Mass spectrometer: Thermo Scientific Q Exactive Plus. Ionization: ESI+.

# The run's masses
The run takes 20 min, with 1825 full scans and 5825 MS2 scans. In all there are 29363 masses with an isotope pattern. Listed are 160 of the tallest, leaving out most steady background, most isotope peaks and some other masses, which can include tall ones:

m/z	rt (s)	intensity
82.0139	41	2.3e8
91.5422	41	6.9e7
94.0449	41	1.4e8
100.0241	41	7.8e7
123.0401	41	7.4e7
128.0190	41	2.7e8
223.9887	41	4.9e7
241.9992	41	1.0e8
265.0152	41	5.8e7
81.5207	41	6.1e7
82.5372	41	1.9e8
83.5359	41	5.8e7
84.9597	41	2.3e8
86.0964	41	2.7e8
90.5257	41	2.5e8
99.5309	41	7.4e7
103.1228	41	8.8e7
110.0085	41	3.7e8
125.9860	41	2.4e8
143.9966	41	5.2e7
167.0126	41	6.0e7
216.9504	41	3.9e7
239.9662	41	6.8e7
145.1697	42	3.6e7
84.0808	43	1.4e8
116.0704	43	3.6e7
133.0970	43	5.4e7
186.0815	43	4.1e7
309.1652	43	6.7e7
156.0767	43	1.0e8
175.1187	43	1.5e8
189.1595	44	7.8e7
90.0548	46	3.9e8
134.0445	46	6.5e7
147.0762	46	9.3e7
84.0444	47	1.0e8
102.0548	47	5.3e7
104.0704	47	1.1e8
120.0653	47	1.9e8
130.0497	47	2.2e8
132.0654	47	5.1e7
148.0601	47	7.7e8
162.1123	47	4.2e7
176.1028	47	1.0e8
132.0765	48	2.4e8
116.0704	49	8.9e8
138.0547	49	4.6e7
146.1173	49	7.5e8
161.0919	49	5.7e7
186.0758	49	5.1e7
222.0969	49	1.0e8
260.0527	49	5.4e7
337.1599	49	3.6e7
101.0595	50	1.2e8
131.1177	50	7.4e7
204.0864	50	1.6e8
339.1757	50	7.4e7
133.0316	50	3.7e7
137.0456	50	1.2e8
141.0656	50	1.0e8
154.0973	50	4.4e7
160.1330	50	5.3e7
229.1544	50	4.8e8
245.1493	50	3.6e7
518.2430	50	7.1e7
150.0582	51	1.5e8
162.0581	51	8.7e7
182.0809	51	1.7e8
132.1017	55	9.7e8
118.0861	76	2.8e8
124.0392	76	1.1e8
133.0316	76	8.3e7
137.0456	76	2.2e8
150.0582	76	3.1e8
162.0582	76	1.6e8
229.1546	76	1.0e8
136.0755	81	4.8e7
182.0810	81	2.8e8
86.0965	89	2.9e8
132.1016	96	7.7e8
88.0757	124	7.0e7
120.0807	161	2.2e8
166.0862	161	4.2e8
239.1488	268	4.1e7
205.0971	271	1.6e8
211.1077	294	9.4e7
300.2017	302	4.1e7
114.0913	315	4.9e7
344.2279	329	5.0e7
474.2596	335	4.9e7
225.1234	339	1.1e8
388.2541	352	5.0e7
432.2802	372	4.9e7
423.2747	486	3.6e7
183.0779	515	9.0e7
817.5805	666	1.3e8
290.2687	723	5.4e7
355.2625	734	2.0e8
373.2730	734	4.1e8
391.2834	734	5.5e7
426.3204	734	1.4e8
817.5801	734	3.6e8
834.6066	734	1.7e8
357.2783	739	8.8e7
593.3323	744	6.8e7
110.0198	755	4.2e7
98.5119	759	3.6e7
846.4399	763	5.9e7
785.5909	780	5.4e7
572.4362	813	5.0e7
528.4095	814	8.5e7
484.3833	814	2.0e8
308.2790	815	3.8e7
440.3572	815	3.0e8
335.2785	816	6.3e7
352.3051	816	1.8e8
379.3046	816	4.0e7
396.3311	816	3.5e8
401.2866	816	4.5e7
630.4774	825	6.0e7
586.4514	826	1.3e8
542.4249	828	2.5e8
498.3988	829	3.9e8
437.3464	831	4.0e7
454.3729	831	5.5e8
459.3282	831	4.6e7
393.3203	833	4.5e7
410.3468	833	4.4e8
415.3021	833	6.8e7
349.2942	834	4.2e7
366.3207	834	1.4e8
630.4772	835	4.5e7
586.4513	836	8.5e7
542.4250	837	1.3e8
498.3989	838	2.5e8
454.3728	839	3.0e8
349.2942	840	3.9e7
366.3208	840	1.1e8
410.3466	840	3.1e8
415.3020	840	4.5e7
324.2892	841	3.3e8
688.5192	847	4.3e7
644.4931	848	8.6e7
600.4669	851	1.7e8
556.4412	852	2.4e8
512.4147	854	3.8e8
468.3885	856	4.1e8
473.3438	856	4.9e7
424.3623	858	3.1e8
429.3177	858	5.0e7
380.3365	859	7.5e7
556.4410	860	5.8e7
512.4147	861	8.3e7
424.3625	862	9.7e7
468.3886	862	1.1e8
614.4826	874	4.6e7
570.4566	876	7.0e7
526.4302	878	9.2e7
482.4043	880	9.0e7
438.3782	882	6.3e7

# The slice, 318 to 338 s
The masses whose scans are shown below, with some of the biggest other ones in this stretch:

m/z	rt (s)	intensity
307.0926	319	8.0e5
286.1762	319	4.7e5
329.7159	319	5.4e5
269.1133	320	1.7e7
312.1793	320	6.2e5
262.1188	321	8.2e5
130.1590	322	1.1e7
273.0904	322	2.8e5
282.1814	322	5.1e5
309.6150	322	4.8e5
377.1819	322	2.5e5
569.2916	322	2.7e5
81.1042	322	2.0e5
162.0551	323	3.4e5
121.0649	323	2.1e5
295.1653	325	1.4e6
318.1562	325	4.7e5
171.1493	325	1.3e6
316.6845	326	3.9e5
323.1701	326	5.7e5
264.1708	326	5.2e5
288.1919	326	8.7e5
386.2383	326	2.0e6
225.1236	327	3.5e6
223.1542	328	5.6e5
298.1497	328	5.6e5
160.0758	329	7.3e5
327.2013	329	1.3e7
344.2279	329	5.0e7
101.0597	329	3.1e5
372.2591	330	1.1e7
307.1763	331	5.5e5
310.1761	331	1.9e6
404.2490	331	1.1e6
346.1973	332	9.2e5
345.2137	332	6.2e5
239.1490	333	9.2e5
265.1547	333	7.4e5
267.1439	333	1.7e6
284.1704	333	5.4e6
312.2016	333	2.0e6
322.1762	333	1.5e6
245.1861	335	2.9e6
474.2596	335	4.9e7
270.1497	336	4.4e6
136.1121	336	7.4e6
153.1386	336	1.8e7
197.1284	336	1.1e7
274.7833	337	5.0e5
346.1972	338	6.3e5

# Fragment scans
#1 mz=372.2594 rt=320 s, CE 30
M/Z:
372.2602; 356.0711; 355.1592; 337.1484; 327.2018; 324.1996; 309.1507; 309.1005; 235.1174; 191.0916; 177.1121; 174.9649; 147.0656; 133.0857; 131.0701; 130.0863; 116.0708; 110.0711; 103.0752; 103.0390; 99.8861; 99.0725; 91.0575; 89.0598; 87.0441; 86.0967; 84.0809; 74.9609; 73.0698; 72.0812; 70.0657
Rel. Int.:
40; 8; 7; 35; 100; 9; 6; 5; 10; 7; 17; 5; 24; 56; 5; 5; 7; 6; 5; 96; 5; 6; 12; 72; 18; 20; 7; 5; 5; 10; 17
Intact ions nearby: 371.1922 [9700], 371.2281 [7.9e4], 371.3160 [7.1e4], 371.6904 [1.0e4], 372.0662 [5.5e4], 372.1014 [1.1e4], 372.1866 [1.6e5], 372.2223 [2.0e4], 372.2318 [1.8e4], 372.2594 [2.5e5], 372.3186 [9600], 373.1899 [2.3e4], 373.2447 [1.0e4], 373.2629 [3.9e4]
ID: Best ion formula, uncertain: C16H38NO8+. The spectrum may be mixed.
Annotated peaks:
- m/z 87.0441 C4H7O2+
- m/z 89.0598 C4H9O2+
- m/z 103.0390 C4H7O3+
- m/z 103.0752 C5H11O2+
- m/z 131.0701 C6H11O3+
- m/z 147.0656 C6H11O4+
- m/z 177.1121 C8H17O4+
- m/z 191.0916 C8H15O5+
- m/z 327.2018 C14H31O8+ loss of C2H7N
- m/z 372.2602 C16H38NO8+ (precursor)

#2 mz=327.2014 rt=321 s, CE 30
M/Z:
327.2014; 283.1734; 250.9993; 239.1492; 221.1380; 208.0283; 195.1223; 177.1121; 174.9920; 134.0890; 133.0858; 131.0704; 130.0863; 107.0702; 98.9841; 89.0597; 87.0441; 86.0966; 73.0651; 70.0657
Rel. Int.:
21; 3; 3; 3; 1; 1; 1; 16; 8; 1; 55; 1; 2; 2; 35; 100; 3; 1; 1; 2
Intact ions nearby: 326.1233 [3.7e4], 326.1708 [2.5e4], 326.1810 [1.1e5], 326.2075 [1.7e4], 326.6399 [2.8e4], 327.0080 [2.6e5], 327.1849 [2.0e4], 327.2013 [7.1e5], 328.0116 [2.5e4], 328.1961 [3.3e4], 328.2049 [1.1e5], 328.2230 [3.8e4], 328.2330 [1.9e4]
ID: [M+H]+ of C14H30O8: heptaethylene glycol, OCCOCCOCCOCCOCCOCCOCCO. Likely class: Organooxygen compounds.
Annotated peaks:
- m/z 89.0597 C4H9O2+
- m/z 177.1121 C8H17O4+
- m/z 327.2014 C14H31O8+ (precursor)
Structure candidates for C14H30O8 [M+H]+, most likely first:
- heptaethylene glycol, OCCOCCOCCOCCOCCOCCOCCO 96%
- other 4%

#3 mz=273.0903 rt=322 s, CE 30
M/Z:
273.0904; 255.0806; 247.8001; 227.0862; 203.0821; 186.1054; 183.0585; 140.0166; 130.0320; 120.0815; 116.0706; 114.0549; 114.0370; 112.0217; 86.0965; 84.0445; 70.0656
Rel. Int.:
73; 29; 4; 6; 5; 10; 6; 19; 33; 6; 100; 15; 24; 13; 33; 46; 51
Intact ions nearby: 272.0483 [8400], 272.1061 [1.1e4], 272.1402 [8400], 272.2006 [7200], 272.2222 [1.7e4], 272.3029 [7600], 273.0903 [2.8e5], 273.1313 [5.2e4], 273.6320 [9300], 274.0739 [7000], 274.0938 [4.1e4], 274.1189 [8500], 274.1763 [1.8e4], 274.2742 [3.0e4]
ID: The ion is C11H17N2O4S+. Likely class: Carboxylic acids and derivatives.
Annotated peaks:
- m/z 70.0656 C4H8N+
- m/z 84.0445 C4H6NO+
- m/z 86.0965 C5H12N+
- m/z 112.0217 C5H6NS+
- m/z 114.0370 C5H8NS+
- m/z 114.0549 C5H8NO2+
- m/z 116.0706 C5H10NO2+
- m/z 120.0815 C8H10N+
- m/z 130.0320 C5H8NOS+
- m/z 140.0166 C6H6NOS+
- m/z 183.0585 C8H11N2OS+ loss of C3H6O3
- m/z 203.0821 C11H11N2O2+
- m/z 255.0806 C11H15N2O3S+ loss of H2O
- m/z 273.0904 C11H17N2O4S+ (precursor)

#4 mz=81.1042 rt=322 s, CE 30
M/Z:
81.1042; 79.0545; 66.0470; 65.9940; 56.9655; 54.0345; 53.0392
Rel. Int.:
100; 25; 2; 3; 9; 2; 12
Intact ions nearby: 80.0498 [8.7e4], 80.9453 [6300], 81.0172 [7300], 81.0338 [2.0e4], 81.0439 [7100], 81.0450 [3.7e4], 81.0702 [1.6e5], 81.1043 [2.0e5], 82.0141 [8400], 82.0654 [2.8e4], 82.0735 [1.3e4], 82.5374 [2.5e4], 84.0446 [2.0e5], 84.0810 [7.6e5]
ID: No confident match or formula. The spectrum may be mixed.

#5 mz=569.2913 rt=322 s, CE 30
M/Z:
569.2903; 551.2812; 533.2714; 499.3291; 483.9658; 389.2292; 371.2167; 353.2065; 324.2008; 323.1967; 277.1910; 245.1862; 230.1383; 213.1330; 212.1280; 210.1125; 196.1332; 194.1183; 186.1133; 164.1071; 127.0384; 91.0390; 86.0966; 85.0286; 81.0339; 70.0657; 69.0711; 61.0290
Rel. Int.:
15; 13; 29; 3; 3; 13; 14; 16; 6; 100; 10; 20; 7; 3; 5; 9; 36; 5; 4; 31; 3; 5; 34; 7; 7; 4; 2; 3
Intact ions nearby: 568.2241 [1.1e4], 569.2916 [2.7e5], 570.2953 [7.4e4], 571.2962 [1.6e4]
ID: Losses from the precursor: H2O to 551.2812, 2 H2O to 533.2714, C6H12O6 to 389.2292, C12H20O10 to 245.1862. Low-mass fragments fit 164.1071 C10H14NO+, 86.0966 C5H12N+, 85.0286 C4H5O2+, 81.0339 C5H5O+. Often a marker: 86.0966 (leucine or isoleucine immonium); isomers are possible.

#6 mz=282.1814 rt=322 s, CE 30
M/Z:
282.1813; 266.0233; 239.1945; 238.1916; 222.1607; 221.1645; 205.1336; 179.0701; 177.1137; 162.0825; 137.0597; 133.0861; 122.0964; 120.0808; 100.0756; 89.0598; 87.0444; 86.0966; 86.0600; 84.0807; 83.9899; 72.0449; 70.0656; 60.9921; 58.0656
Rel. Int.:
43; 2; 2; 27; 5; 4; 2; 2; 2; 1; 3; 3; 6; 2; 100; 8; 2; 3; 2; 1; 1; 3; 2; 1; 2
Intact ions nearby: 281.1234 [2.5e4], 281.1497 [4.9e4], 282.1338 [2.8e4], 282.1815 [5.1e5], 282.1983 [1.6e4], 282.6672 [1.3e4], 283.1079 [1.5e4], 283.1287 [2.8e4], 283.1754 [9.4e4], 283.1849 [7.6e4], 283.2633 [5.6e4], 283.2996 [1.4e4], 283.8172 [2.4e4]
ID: The ion is C14H24N3O3+.
Annotated peaks:
- m/z 100.0756 C5H10NO+
- m/z 122.0964 C8H12N+
- m/z 221.1645 C13H21N2O+ loss of CH3NO2
- m/z 222.1607 C12H20N3O+ loss of C2H4O2
- m/z 238.1916 C13H24N3O+ loss of CO2
- m/z 282.1813 C14H24N3O3+ (precursor)

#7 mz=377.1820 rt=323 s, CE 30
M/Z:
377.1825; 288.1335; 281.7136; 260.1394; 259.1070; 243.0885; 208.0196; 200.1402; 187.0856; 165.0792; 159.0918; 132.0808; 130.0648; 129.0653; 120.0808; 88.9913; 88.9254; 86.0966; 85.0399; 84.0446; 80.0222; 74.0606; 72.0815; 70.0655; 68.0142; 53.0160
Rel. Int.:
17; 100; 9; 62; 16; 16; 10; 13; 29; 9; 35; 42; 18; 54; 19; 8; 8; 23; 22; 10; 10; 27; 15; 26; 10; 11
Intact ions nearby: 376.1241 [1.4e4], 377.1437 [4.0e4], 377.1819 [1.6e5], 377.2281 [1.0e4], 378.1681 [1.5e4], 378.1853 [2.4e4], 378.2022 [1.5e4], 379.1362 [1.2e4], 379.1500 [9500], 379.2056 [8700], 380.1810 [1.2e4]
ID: [M+H]+ of C18H24N4O5; a weak lead is CC(NC(=O)C(Cc1c[nH]c2ccccc12)NC(=O)C(N)C(C)O)C(=O)O or something close to it.
Annotated peaks:
- m/z 70.0655 C4H8N+
- m/z 72.0815 C4H10N+
- m/z 74.0606 C3H8NO+
- m/z 84.0446 C4H6NO+
- m/z 85.0399 C3H5N2O+
- m/z 86.0966 C5H12N+
- m/z 120.0808 C8H10N+
- m/z 129.0653 C5H9N2O2+
- m/z 130.0648 C9H8N+
- m/z 132.0808 C9H10N+
- m/z 159.0918 C10H11N2+
- m/z 187.0856 C11H11N2O+
- m/z 200.1402 C9H18N3O2+
- m/z 259.1070 C14H15N2O3+
- m/z 260.1394 C14H18N3O2+
- m/z 288.1335 C15H18N3O3+ loss of C3H7NO2
- m/z 377.1825 C18H25N4O5+ (precursor)

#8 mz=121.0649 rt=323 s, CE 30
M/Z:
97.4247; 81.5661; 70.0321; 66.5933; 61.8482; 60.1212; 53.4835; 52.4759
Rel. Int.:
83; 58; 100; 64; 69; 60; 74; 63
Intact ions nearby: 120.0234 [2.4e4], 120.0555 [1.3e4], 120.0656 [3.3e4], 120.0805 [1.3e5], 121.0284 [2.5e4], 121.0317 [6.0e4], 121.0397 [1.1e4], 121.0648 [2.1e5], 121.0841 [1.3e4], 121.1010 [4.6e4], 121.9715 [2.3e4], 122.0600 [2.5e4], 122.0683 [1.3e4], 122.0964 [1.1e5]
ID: Best ion formula, uncertain: C8H9O+. Possibly formed in the source. Much of the strong signal is not assigned to this ion.

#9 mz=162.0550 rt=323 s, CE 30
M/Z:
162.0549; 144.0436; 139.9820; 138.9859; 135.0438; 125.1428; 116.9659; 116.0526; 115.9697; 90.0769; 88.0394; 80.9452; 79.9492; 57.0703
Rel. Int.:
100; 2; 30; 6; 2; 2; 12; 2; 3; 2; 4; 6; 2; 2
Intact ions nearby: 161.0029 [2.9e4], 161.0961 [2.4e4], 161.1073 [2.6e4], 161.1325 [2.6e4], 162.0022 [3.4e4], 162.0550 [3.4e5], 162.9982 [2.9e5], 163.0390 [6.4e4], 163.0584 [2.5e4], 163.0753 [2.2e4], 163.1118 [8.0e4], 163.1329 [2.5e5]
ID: The ion is C9H8NO2+. A better scan would help confirm this.

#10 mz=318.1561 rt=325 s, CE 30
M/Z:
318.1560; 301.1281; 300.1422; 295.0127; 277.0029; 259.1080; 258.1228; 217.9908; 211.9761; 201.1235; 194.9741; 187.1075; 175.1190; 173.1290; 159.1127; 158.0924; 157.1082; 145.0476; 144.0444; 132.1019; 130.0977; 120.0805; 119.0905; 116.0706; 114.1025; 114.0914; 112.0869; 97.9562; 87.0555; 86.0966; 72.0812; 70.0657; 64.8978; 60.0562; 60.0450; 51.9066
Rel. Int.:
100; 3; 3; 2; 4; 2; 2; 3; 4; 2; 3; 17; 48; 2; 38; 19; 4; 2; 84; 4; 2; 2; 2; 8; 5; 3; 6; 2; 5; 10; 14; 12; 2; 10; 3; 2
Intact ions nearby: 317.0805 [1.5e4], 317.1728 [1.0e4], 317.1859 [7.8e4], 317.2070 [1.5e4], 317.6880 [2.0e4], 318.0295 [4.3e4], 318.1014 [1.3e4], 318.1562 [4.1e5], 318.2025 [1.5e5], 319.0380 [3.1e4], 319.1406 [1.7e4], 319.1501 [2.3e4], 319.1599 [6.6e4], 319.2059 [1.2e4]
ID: The ion is C14H24NO7+. A better scan would help confirm this.
Annotated peaks:
- m/z 70.0657 C4H8N+
- m/z 72.0812 C4H10N+
- m/z 86.0966 C5H12N+
- m/z 116.0706 C5H10NO2+
- m/z 132.1019 C6H14NO2+
- m/z 144.0444 C9H6NO+
- m/z 318.1560 C14H24NO7+ (precursor)

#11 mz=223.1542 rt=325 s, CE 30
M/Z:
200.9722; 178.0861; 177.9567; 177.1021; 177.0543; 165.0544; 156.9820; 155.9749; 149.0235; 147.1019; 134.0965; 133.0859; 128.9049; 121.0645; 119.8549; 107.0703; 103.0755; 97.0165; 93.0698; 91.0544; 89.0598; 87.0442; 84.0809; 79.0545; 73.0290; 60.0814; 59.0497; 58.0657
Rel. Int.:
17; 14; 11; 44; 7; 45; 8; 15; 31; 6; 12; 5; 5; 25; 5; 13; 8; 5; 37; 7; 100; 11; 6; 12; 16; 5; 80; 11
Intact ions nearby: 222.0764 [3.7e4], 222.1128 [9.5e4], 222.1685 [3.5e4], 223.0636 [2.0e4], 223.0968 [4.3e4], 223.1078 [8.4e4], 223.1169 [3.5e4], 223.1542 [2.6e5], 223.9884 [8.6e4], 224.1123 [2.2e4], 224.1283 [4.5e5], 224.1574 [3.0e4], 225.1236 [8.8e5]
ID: Ion C10H23O5+, likely [M+H]+ of C10H22O5; structure open. Likely class: Organooxygen compounds.
Annotated peaks:
- m/z 59.0497 C3H7O+
- m/z 73.0290 C3H5O2+
- m/z 79.0545 C6H7+
- m/z 87.0442 C4H7O2+
- m/z 89.0598 C4H9O2+
- m/z 91.0544 C7H7+
- m/z 93.0698 C7H9+
- m/z 103.0755 C5H11O2+
- m/z 107.0703 C4H11O3+
- m/z 121.0645 C8H9O+
- m/z 147.1019 C7H15O3+ loss of C3H8O2
Structure candidates for C10H22O5 [M+H]+, most likely first:
- CC(O)COC(C)COCCOCCO (in silico) 13%
- 2-[2-[2-(2-hydroxyethoxy)ethoxy]propoxy]propan-1-ol, CC(CO)OCC(C)OCCOCCO 4%
- Tetraglyme, COCCOCCOCCOCCOC 4%
- other 79%

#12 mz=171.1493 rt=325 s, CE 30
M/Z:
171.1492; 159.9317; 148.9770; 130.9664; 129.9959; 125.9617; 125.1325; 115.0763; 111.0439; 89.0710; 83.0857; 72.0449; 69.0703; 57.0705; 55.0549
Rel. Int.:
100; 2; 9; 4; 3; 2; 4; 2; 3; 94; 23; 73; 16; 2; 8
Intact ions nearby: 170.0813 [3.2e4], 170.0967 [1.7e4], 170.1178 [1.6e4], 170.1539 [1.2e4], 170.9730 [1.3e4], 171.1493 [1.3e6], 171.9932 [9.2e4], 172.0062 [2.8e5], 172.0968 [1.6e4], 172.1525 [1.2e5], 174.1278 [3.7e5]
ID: Ion C9H19N2O+, likely [M+H]+ of C9H18N2O; structure open.
Annotated peaks:
- m/z 55.0549 C4H7+
- m/z 69.0703 C5H9+
- m/z 72.0449 C3H6NO+ loss of C6H13N
- m/z 83.0857 C6H11+ loss of C3H8N2O
- m/z 89.0710 C3H9N2O+ loss of C6H10
- m/z 171.1492 C9H19N2O+ (precursor)
Structure candidates for C9H18N2O [M+H]+, most likely first:
- 3-Cyclohexyl-1,1-dimethylurea, CN(C)C(=O)NC1CCCCC1 28%
- other 72%

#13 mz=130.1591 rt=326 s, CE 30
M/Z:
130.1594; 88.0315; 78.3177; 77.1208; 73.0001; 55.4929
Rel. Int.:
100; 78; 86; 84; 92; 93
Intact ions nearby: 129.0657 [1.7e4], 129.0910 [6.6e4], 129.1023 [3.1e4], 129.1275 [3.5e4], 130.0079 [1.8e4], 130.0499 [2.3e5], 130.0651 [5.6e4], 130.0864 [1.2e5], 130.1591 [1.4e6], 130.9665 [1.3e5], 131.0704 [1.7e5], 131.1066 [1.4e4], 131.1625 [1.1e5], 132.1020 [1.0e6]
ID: Best ion formula, uncertain: C8H20N+. A better scan would help confirm this. Much of the strong signal is not assigned to this ion.

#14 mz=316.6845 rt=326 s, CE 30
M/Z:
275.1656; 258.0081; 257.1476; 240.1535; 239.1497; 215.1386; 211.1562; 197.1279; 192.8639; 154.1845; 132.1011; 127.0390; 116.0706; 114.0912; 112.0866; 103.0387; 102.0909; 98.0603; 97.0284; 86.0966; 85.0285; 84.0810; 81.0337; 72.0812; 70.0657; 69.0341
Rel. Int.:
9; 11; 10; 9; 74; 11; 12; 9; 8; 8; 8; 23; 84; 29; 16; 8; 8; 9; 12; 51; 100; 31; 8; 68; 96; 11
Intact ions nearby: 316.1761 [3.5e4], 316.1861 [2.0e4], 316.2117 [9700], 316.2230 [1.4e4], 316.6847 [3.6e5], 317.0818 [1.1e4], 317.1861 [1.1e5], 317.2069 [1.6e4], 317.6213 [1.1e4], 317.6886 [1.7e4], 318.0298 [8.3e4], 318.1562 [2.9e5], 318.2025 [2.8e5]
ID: Low-mass fragments fit 116.0706 C5H10NO2+, 114.0912 C6H12NO+, 112.0866 C5H10N3+, 103.0387 C4H7O3+, 98.0603 C5H8NO+, 97.0284 C5H5O2+, 86.0966 C5H12N+, 85.0285 C4H5O2+, 84.0810 C5H10N+, 81.0337 C5H5O+, 72.0812 C4H10N+, 70.0657 C4H8N+, 69.0341 C4H5O+. Often a marker: 86.0966 (leucine or isoleucine immonium), 84.0810 (lysine or pipecolate immonium), 70.0657 (proline immonium); isomers are possible.

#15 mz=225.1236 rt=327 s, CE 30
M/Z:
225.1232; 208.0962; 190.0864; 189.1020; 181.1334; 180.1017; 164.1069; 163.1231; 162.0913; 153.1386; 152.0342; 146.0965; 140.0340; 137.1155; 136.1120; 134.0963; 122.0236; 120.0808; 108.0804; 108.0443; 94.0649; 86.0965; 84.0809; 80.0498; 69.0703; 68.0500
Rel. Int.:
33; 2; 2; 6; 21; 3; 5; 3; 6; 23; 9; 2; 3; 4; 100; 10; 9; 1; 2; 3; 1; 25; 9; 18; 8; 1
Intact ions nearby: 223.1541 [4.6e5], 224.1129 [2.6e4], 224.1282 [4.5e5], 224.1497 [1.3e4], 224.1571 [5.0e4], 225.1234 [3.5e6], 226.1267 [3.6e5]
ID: Ion C11H17N2O3+, likely [M+H]+ of C11H16N2O3; structure open.
Annotated peaks:
- m/z 69.0703 C5H9+
- m/z 80.0498 C5H6N+
- m/z 84.0809 C5H10N+
- m/z 86.0965 C5H12N+
- m/z 122.0236 C6H4NO2+
- m/z 134.0963 C9H12N+ loss of C2H5NO3
- m/z 136.1120 C9H14N+ loss of C2H3NO3
- m/z 152.0342 C7H6NO3+ loss of C4H11N
- m/z 153.1386 C9H17N2+ loss of C2O3
- m/z 162.0913 C10H12NO+ loss of CH5NO2
- m/z 164.1069 C10H14NO+ loss of CH3NO2
- m/z 181.1334 C10H17N2O+ loss of CO2
- m/z 189.1020 C11H13N2O+ loss of 2 H2O
- m/z 225.1232 C11H17N2O3+ (precursor)
Structure candidates for C11H16N2O3 [M+H]+, most likely first:
- NCCCCCn1c(C=O)ccc1C(=O)O (in silico) 12%
- other 88%

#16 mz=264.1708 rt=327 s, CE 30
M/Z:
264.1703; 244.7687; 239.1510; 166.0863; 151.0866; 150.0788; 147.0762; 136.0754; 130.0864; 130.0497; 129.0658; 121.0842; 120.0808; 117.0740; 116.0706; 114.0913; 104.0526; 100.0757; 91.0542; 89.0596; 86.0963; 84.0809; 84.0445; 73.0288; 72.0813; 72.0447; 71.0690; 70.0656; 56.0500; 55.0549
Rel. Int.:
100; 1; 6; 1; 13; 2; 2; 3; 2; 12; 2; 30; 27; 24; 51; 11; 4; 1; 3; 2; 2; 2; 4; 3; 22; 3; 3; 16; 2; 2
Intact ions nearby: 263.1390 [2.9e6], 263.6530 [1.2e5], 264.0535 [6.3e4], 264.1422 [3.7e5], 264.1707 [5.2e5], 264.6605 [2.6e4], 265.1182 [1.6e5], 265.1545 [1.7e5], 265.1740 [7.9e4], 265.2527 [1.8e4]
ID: Best ion formula, uncertain: C14H22N3O2+. A better scan would help confirm this. The spectrum may be mixed.
Annotated peaks:
- m/z 70.0656 C4H8N+
- m/z 72.0447 C3H6NO+
- m/z 72.0813 C4H10N+
- m/z 73.0288 C3H5O2+
- m/z 84.0445 C4H6NO+
- m/z 84.0809 C5H10N+
- m/z 86.0963 C5H12N+
- m/z 91.0542 C7H7+
- m/z 114.0913 C6H12NO+
- m/z 116.0706 C5H10NO2+
- m/z 120.0808 C8H10N+
- m/z 130.0864 C6H12NO2+
- m/z 136.0754 C8H10NO+
- m/z 151.0866 C8H11N2O+
- m/z 264.1703 C14H22N3O2+ (precursor)

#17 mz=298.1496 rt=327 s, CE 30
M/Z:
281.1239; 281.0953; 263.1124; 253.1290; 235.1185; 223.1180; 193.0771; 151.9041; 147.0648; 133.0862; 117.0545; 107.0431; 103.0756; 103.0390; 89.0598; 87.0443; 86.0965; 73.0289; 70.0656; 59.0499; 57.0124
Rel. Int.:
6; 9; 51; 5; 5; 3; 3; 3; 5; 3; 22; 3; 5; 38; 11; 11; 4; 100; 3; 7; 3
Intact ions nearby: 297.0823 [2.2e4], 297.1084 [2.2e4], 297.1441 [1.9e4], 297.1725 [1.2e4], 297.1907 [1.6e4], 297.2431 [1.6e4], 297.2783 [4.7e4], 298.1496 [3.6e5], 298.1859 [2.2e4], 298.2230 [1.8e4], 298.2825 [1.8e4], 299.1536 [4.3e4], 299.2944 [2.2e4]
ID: The ion is C11H24NO8+. Likely class: Carboxylic acids and derivatives.
Annotated peaks:
- m/z 59.0499 C3H7O+
- m/z 73.0289 C3H5O2+
- m/z 87.0443 C4H7O2+
- m/z 89.0598 C4H9O2+
- m/z 103.0390 C4H7O3+
- m/z 103.0756 C5H11O2+
- m/z 117.0545 C5H9O3+
- m/z 147.0648 C6H11O4+
- m/z 235.1185 C10H19O6+ loss of CH5NO2
- m/z 253.1290 C10H21O7+ loss of CH3NO
- m/z 263.1124 C11H19O7+ loss of H2O + NH3
- m/z 281.1239 C11H21O8+ loss of NH3

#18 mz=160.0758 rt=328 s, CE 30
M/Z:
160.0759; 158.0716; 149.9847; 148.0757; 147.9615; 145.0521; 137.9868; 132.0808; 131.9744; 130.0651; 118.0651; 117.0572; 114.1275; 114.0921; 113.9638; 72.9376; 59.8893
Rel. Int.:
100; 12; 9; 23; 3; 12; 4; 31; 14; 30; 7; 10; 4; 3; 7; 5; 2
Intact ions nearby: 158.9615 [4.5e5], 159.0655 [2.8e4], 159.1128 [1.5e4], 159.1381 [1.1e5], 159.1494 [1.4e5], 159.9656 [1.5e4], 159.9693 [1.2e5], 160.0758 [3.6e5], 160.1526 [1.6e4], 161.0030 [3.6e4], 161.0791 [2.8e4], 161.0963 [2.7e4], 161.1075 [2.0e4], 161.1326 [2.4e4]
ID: The ion is C10H10NO+. Likely class: Indoles and derivatives.
Annotated peaks:
- m/z 117.0572 C8H7N+•
- m/z 118.0651 C8H8N+ loss of C2H2O
- m/z 130.0651 C9H8N+ loss of CH2O
- m/z 132.0808 C9H10N+ loss of CO
- m/z 145.0521 C9H7NO+•
Structure candidates for C10H11NO2 [M+H-H2O]+, most likely first:
- (4-methoxy-1H-indol-3-yl)methanol, COc1cccc2[nH]cc(CO)c12 14%
- other 86%

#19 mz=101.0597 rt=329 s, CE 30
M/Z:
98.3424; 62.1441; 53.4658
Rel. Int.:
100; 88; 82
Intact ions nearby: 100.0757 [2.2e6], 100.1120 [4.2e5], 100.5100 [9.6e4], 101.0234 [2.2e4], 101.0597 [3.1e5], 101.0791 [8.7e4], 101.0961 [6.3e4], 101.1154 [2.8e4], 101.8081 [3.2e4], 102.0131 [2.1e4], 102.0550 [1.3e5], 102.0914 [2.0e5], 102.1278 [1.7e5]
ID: Best ion formula, uncertain: C5H9O2+. A better scan would help confirm this. Much of the strong signal is not assigned to this ion. The spectrum may be mixed.

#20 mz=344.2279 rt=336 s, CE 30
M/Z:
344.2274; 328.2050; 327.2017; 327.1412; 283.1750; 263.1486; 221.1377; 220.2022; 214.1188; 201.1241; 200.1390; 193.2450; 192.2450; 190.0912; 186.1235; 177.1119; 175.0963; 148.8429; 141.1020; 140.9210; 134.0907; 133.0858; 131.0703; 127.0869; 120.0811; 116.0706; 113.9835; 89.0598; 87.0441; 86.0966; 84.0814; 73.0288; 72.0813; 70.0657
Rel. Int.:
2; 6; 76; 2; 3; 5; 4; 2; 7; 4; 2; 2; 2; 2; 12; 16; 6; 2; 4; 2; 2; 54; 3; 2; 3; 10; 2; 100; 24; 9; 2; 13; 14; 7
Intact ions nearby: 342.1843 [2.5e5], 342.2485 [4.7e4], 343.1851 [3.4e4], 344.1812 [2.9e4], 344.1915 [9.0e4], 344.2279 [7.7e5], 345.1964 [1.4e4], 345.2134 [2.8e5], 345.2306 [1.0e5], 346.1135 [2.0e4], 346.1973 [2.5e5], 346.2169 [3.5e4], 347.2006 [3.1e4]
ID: This mass peaks at the same time as that of scan 2, and together they fit one molecule, C14H30O8, as [M+H]+ there and [M+NH4]+ here. [M+NH4]+ of C14H30O8: heptaethylene glycol, OCCOCCOCCOCCOCCOCCOCCO. Likely class: Organooxygen compounds.
Annotated peaks:
- m/z 73.0288 C3H5O2+
- m/z 87.0441 C4H7O2+
- m/z 89.0598 C4H9O2+
- m/z 175.0963 C8H15O4+
- m/z 177.1119 C8H17O4+
- m/z 263.1486 C12H23O6+
- m/z 327.2017 C14H31O8+ loss of NH3
- m/z 344.2274 C14H34NO8+ (precursor)
Structure candidates for C14H30O8 [M+NH4]+, most likely first:
- heptaethylene glycol, OCCOCCOCCOCCOCCOCCOCCO 91%
- other 9%

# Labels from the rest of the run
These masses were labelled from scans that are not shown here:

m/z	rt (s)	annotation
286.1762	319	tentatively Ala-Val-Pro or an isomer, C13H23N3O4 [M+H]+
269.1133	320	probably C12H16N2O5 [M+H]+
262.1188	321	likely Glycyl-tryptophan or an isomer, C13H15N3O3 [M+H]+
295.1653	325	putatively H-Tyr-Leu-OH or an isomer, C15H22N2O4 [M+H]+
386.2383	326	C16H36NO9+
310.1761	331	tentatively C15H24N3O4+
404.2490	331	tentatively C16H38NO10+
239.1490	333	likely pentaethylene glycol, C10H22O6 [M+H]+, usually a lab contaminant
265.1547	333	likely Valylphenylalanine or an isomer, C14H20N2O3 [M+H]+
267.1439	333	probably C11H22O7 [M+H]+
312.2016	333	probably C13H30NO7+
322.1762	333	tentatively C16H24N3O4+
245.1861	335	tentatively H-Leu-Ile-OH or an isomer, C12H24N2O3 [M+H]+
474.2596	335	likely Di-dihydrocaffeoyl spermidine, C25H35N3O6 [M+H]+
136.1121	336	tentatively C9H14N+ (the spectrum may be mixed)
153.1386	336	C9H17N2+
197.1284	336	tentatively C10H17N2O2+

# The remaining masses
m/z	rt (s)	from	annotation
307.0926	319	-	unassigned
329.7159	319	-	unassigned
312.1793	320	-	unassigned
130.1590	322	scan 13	tentatively C8H20N+ (the spectrum may be mixed)
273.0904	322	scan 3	C11H17N2O4S+
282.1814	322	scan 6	C14H24N3O3+
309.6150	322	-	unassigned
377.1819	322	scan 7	tentatively CC(NC(=O)C(Cc1c[nH]c2ccccc12)NC(=O)C(N)C(C)O)C(=O)O or an isomer, C18H24N4O5 [M+H]+
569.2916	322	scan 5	unassigned
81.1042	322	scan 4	unassigned
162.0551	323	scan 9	probably C9H8NO2+
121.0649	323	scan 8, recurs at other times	tentatively C8H9O+ (the spectrum may be mixed) (perhaps background, or a peak's tail)
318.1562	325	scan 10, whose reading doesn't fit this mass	unassigned
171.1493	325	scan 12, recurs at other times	probably C9H18N2O [M+H]+ (perhaps background, or a peak's tail)
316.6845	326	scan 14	unassigned
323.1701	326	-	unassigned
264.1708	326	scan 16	tentatively C14H22N3O2+ (the spectrum may be mixed)
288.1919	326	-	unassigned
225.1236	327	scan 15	probably C11H16N2O3 [M+H]+
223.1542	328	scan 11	probably C10H22O5 [M+H]+
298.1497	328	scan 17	C11H24NO8+
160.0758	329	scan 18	C10H10NO+
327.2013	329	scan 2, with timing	probably [M+H]+ of the molecule that gives 344.2279 (heptaethylene glycol), usually a lab contaminant
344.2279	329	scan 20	heptaethylene glycol, C14H30O8 [M+NH4]+, usually a lab contaminant
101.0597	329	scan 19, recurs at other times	tentatively C5H9O2+ (the spectrum may be mixed) (perhaps background, or a peak's tail)
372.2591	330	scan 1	tentatively C16H38NO8+ (the spectrum may be mixed), in a PEG-type series, so probably a contaminant
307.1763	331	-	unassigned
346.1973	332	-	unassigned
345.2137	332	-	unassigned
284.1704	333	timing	probably [M+NH4]+ of the molecule that gives 267.1439 (C11H22O7)
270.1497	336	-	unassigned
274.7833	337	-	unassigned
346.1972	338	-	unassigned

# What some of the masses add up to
- At 329 s, 2 masses probably come from one molecule, heptaethylene glycol (C14H30O8), usually a lab contaminant: 344.2279 [M+NH4]+ and 327.2013 [M+H]+.
- At 333 s, 2 masses probably come from one molecule, C11H22O7: 267.1439 [M+H]+ and 284.1704 [M+NH4]+.